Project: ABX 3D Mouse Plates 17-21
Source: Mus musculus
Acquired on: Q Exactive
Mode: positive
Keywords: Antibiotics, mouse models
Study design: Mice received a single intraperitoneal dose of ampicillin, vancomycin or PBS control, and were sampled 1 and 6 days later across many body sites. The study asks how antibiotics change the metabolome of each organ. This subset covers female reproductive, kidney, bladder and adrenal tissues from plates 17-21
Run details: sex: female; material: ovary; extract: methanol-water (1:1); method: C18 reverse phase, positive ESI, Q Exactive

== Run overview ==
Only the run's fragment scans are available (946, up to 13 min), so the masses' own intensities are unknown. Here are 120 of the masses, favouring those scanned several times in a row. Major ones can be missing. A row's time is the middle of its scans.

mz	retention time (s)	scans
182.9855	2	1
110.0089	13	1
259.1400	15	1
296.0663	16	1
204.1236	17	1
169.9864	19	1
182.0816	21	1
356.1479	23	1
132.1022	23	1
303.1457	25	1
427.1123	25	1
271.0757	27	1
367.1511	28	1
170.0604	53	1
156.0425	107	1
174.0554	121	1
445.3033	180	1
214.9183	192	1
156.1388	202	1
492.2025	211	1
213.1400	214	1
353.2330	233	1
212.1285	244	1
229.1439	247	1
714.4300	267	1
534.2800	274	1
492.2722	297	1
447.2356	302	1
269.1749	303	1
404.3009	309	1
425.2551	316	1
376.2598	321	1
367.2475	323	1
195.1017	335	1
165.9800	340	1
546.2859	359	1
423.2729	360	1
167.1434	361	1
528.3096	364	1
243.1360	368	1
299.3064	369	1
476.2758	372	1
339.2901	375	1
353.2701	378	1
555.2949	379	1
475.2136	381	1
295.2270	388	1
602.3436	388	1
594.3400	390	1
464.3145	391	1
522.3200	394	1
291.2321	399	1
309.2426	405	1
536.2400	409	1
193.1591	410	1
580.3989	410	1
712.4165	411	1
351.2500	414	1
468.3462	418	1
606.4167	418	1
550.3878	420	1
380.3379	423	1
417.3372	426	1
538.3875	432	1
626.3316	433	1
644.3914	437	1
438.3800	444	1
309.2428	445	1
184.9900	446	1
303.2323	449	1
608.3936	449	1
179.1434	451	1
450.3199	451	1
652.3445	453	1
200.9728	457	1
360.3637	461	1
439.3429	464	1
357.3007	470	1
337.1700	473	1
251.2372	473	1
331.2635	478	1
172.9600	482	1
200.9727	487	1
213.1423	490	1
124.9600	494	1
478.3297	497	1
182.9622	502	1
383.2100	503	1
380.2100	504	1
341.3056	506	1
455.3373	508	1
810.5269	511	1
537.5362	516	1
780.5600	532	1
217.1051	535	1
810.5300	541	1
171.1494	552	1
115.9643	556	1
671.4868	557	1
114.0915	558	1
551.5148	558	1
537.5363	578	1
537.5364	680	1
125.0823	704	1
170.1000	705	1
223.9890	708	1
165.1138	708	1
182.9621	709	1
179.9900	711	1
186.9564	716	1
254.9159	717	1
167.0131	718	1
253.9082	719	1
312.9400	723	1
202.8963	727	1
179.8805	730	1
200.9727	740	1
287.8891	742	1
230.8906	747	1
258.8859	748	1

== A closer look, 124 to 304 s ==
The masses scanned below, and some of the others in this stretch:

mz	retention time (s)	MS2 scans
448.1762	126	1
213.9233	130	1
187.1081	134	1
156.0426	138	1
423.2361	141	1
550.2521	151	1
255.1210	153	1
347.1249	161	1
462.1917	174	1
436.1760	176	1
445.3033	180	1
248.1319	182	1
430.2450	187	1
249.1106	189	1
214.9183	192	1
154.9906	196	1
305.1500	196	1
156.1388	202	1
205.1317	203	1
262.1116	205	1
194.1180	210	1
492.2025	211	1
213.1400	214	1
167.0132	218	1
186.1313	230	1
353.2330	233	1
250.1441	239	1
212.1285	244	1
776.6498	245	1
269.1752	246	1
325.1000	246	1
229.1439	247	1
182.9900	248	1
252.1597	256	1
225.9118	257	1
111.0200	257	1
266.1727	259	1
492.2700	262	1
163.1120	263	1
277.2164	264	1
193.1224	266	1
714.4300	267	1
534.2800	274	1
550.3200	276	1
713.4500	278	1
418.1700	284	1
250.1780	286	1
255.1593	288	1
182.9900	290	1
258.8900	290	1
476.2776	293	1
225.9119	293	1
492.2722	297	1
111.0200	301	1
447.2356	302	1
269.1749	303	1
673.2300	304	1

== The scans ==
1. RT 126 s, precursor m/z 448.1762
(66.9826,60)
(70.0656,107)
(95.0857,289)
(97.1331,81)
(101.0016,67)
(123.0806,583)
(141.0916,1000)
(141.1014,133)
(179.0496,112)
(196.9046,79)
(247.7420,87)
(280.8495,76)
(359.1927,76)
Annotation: Best ion formula, uncertain: C18H30N3O8S+. Estimated probability 0.59.
Annotated peaks: 141.0916: C8H13O2+; 123.0806: C8H11O+; 95.0857: C7H11+; 70.0656: C4H8N+

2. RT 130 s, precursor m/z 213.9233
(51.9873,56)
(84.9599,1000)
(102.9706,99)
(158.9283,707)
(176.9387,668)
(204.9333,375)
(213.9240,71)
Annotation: Likely inorganic or metal-containing ion. Estimated probability 0.80.

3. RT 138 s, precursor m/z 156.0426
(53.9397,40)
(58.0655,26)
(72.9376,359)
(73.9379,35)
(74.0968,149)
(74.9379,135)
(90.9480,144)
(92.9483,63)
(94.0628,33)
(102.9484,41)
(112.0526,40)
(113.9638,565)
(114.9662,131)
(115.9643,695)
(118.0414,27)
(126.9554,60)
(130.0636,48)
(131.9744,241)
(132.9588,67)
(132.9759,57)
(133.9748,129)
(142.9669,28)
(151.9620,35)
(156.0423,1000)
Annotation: Likely inorganic or metal-containing ion. Estimated probability 0.80.

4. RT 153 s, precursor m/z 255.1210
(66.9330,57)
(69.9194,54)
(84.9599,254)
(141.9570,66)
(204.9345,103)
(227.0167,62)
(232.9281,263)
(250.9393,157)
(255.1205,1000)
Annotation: Likely inorganic or metal-containing ion. A better scan would help confirm this. Estimated probability 0.78.

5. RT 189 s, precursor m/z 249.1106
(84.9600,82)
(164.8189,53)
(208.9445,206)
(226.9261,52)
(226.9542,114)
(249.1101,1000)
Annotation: Ion formula C12H18NaO4+; adduct and structure open. This ion alone may not settle the call.

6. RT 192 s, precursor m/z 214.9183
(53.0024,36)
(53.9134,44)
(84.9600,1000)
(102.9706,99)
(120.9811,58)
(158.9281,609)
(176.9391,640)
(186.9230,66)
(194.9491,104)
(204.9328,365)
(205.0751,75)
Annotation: Likely inorganic or metal-containing ion. Estimated probability 0.80.

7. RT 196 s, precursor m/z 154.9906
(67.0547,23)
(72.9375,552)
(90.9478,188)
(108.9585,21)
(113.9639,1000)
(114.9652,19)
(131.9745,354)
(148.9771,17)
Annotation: Likely inorganic or metal-containing ion. Estimated probability 0.80.

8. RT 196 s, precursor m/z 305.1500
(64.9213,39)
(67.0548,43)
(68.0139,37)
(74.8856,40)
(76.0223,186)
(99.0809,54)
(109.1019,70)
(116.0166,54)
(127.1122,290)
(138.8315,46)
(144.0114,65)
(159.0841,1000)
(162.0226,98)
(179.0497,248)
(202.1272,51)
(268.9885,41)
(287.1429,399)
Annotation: By mass alone: 127.1122 C8H15O+, 109.1019 C8H13+, 99.0809 C6H11O+.

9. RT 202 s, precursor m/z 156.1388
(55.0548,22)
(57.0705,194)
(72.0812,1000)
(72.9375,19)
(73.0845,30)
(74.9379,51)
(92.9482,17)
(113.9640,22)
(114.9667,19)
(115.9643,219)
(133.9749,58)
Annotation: Likely formula C9H17NO ([M+H]+, ion C9H18NO+). Estimated probability 0.85.
Annotated peaks: 72.0812: C4H10N+; 57.0705: C4H9+

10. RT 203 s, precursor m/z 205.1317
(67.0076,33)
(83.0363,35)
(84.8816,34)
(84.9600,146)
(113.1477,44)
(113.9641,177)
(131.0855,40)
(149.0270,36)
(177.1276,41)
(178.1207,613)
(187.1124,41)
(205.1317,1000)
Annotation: Best ion formula, uncertain: C10H18N2NaO+. Estimated probability 0.79.
Annotated peaks: 205.1317: C10H18N2NaO+ (precursor); 178.1207: C9H17NNaO+; 131.0855: C10H11+

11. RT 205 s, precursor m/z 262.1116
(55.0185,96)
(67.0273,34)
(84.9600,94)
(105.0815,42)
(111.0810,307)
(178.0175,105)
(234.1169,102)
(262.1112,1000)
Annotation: Losses from the precursor: CO to 234.1169. By mass alone: 111.0810 C7H11O+, 55.0185 C3H3O+. Ranked ion formulas (unconfirmed): C11H20NO4S+ 0.35.

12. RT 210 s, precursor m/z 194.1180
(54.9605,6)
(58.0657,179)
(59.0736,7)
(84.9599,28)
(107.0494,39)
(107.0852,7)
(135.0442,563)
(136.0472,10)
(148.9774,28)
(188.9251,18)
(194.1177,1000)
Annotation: Tentatively (4-carboxyphenyl)methyl-trimethylazanium, C[N+](C)(C)Cc1ccc(C(=O)O)cc1 (C11H16NO2, [M]+). Estimated probability 0.57.
Annotated peaks: 194.1177: C11H16NO2+ (precursor); 135.0442: C8H7O2+; 107.0494: C7H7O+; 58.0657: C3H8N+
Chance of each structure for C11H16NO2 [M]+: 0.57 (4-carboxyphenyl)methyl-trimethylazanium, C[N+](C)(C)Cc1ccc(C(=O)O)cc1; 0.06 (3-carboxyphenyl)methyl-trimethylazanium, C[N+](C)(C)Cc1cccc(C(=O)O)c1; 0.37 none of these

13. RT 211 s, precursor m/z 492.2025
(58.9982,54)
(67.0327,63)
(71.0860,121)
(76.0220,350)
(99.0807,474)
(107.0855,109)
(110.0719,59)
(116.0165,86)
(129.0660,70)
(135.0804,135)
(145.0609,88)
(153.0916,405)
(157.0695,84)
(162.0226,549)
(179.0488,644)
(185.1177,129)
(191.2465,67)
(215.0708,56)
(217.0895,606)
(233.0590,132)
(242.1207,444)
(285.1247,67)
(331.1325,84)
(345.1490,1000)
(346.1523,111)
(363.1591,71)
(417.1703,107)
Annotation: Likely formula C20H33N3O9S ([M+H]+, ion C20H34N3O9S+). Estimated probability 0.88. Class: Carboxylic acids and derivatives.
Annotated peaks: 417.1703: C18H29N2O7S+; 363.1591: C15H27N2O6S+; 345.1490: C15H25N2O5S+; 331.1325: C14H23N2O5S+; 242.1207: C12H20NO2S+; 233.0590: C8H13N2O4S+; 217.0895: C10H17O3S+; 185.1177: C10H17O3+; 162.0226: C5H8NO3S+; 157.0695: C8H13OS+; 153.0916: C9H13O2+; 145.0609: C5H9N2O3+; 135.0804: C9H11O+; 129.0660: C5H9N2O2+; 116.0165: C4H6NOS+; 110.0719: C5H8N3+; 107.0855: C8H11+; 99.0807: C6H11O+; 76.0220: C2H6NS+; 71.0860: C5H11+
Chance of each structure for C20H33N3O9S [M+H]+: 0.15 CCCCCC(=O)CC(SCC(NC(=O)CCC(N)C(=O)O)C(=O)NCC(=O)O)C(=O)OC (in silico); 0.85 none of these

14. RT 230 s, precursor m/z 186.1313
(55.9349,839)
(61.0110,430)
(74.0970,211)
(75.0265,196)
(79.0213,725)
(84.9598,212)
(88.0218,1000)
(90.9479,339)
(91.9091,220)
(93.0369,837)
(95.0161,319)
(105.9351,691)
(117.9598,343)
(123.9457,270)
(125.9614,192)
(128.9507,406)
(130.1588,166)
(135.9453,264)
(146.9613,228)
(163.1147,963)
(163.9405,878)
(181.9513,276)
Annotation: Best ion formula, uncertain: C10H20NS+.

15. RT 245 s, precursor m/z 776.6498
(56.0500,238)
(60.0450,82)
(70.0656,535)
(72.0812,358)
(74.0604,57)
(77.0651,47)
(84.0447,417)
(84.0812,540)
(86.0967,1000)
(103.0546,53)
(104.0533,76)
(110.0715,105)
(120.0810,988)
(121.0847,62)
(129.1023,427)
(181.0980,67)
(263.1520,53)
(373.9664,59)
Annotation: By mass alone: 129.1023 C6H13N2O+, 120.0810 C8H10N+, 110.0715 C5H8N3+, 103.0546 C8H7+, 86.0967 C5H12N+, 84.0812 C5H10N+, 84.0447 C4H6NO+, 74.0604 C3H8NO+, 72.0812 C4H10N+, 70.0656 C4H8N+, 60.0450 C2H6NO+, 56.0500 C3H6N+. Often a marker: 120.0810 (phenylalanine immonium), 86.0967 (leucine or isoleucine immonium), 84.0812 (lysine or pipecolate immonium); isomers are possible.

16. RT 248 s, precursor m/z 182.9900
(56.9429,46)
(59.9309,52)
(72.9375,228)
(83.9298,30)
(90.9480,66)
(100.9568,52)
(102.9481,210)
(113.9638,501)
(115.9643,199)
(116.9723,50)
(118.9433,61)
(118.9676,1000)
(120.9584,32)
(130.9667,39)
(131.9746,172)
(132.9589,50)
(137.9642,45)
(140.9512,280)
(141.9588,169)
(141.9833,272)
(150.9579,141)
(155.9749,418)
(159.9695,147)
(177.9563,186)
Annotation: Likely inorganic or metal-containing ion. Estimated probability 0.80.

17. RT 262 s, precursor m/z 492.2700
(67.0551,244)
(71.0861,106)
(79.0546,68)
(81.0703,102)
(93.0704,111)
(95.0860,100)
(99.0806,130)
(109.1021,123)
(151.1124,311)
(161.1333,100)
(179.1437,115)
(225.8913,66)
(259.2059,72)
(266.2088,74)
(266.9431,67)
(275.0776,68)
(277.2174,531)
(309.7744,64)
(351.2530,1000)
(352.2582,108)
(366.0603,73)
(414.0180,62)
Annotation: By mass alone: 161.1333 C12H17+, 151.1124 C10H15O+, 99.0806 C6H11O+, 95.0860 C7H11+, 93.0704 C7H9+, 81.0703 C6H9+, 79.0546 C6H7+, 71.0861 C5H11+.

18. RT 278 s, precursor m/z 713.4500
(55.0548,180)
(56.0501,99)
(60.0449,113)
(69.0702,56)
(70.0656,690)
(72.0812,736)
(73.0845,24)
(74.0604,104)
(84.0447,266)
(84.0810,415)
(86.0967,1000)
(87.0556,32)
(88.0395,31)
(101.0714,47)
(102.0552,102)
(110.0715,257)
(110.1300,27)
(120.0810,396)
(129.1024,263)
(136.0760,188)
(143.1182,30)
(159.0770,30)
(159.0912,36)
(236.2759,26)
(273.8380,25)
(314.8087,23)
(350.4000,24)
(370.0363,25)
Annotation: By mass alone: 136.0760 C8H10NO+, 129.1024 C6H13N2O+, 120.0810 C8H10N+, 110.0715 C5H8N3+, 102.0552 C4H8NO2+, 86.0967 C5H12N+, 84.0810 C5H10N+, 84.0447 C4H6NO+, 74.0604 C3H8NO+, 72.0812 C4H10N+, 70.0656 C4H8N+, 69.0702 C5H9+, 60.0449 C2H6NO+, 56.0501 C3H6N+, 55.0548 C4H7+. Often a marker: 136.0760 (tyrosine immonium), 120.0810 (phenylalanine immonium), 110.0715 (histidine immonium); isomers are possible. Ranked ion formulas (unconfirmed): C39H61N4O8+ 0.11.

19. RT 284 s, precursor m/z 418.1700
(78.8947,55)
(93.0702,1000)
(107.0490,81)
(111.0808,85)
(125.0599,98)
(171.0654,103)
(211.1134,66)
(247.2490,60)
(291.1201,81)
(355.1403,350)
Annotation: By mass alone: 125.0599 C7H9O2+, 111.0808 C7H11O+, 107.0490 C7H7O+, 93.0702 C7H9+. Ranked ion formulas (unconfirmed): C18H28NO10+ 0.16.

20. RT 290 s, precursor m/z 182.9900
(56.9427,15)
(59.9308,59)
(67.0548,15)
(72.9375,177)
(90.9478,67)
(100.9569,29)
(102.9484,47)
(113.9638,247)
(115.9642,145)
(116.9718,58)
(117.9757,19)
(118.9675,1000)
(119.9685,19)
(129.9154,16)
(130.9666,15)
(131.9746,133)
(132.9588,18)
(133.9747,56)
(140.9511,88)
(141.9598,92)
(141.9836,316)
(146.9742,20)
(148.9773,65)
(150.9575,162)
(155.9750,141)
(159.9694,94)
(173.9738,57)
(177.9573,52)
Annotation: Likely inorganic or metal-containing ion. Estimated probability 0.80.

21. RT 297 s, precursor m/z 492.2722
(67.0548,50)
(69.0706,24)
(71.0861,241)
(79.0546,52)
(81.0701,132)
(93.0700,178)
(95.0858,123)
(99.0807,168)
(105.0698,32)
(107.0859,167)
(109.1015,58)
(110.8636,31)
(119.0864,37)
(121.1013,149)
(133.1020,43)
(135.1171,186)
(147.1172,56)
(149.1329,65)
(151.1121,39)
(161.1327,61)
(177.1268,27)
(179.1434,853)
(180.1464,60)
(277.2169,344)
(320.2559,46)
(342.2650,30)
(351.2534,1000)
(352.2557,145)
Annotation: Best ion formula, uncertain: C23H43NO8P+. Estimated probability 0.78. Class: Glycerophospholipids.
Annotated peaks: 351.2534: C21H35O4+; 277.2169: C18H29O2+; 179.1434: C12H19O+; 161.1327: C12H17+; 149.1329: C11H17+; 147.1172: C11H15+; 135.1171: C10H15+; 133.1020: C10H13+; 121.1013: C9H13+; 109.1015: C8H13+; 107.0859: C8H11+; 99.0807: C6H11O+; 95.0858: C7H11+; 93.0700: C7H9+; 81.0701: C6H9+; 79.0546: C6H7+; 71.0861: C5H11+; 67.0548: C5H7+

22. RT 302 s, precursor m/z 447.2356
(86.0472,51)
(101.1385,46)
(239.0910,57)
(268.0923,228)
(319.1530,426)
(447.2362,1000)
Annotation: Best ion formula, uncertain: C23H36NaO7+. Estimated probability 0.75.
Annotated peaks: 447.2362: C23H36NaO7+ (precursor); 319.1530: C16H24NaO5+; 239.0910: C12H15O5+

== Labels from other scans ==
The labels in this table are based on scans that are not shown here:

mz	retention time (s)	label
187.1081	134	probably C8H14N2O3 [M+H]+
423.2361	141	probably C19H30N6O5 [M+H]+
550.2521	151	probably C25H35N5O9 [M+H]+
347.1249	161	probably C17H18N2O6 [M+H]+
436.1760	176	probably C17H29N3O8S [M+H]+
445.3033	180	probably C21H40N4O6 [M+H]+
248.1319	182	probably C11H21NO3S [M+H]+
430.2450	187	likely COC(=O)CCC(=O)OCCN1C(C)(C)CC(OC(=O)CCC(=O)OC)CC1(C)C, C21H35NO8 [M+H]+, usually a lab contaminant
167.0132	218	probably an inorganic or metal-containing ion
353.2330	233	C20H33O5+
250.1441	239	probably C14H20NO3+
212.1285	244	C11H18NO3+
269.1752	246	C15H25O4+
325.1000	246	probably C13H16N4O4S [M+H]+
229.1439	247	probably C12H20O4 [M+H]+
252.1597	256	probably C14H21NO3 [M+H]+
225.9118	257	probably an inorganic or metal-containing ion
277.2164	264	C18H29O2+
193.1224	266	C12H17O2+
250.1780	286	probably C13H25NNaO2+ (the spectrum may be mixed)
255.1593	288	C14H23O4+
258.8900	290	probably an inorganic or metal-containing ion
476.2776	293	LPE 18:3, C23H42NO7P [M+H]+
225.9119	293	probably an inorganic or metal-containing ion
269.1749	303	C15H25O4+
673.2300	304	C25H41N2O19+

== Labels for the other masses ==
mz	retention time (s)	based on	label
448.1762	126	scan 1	tentatively C18H30N3O8S+
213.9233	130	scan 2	probably an inorganic or metal-containing ion
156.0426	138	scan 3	probably an inorganic or metal-containing ion
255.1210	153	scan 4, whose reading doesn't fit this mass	unknown
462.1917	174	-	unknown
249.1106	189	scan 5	probably C12H18NaO4+
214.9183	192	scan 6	probably an inorganic or metal-containing ion
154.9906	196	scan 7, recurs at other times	probably an inorganic or metal-containing ion (perhaps background, or a peak's tail)
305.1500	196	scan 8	unknown
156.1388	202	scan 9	probably C9H17NO [M+H]+
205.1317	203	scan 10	tentatively C10H18N2NaO+
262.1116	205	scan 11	unknown
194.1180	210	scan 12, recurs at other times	tentatively (4-carboxyphenyl)methyl-trimethylazanium, C11H16NO2 [M]+, usually a lab contaminant (perhaps background, or a peak's tail)
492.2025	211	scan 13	probably C20H33N3O9S [M+H]+
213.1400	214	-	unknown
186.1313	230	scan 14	tentatively C10H20NS+
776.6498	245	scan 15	unknown
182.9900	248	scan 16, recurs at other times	probably an inorganic or metal-containing ion (perhaps background, or a peak's tail)
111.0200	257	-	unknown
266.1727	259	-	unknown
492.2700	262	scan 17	unknown
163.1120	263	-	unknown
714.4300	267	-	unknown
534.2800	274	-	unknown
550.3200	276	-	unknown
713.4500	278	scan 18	unknown
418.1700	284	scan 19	unknown
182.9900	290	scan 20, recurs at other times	probably an inorganic or metal-containing ion (perhaps background, or a peak's tail)
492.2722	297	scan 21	tentatively C23H43NO8P+
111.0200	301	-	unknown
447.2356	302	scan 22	tentatively C23H36NaO7+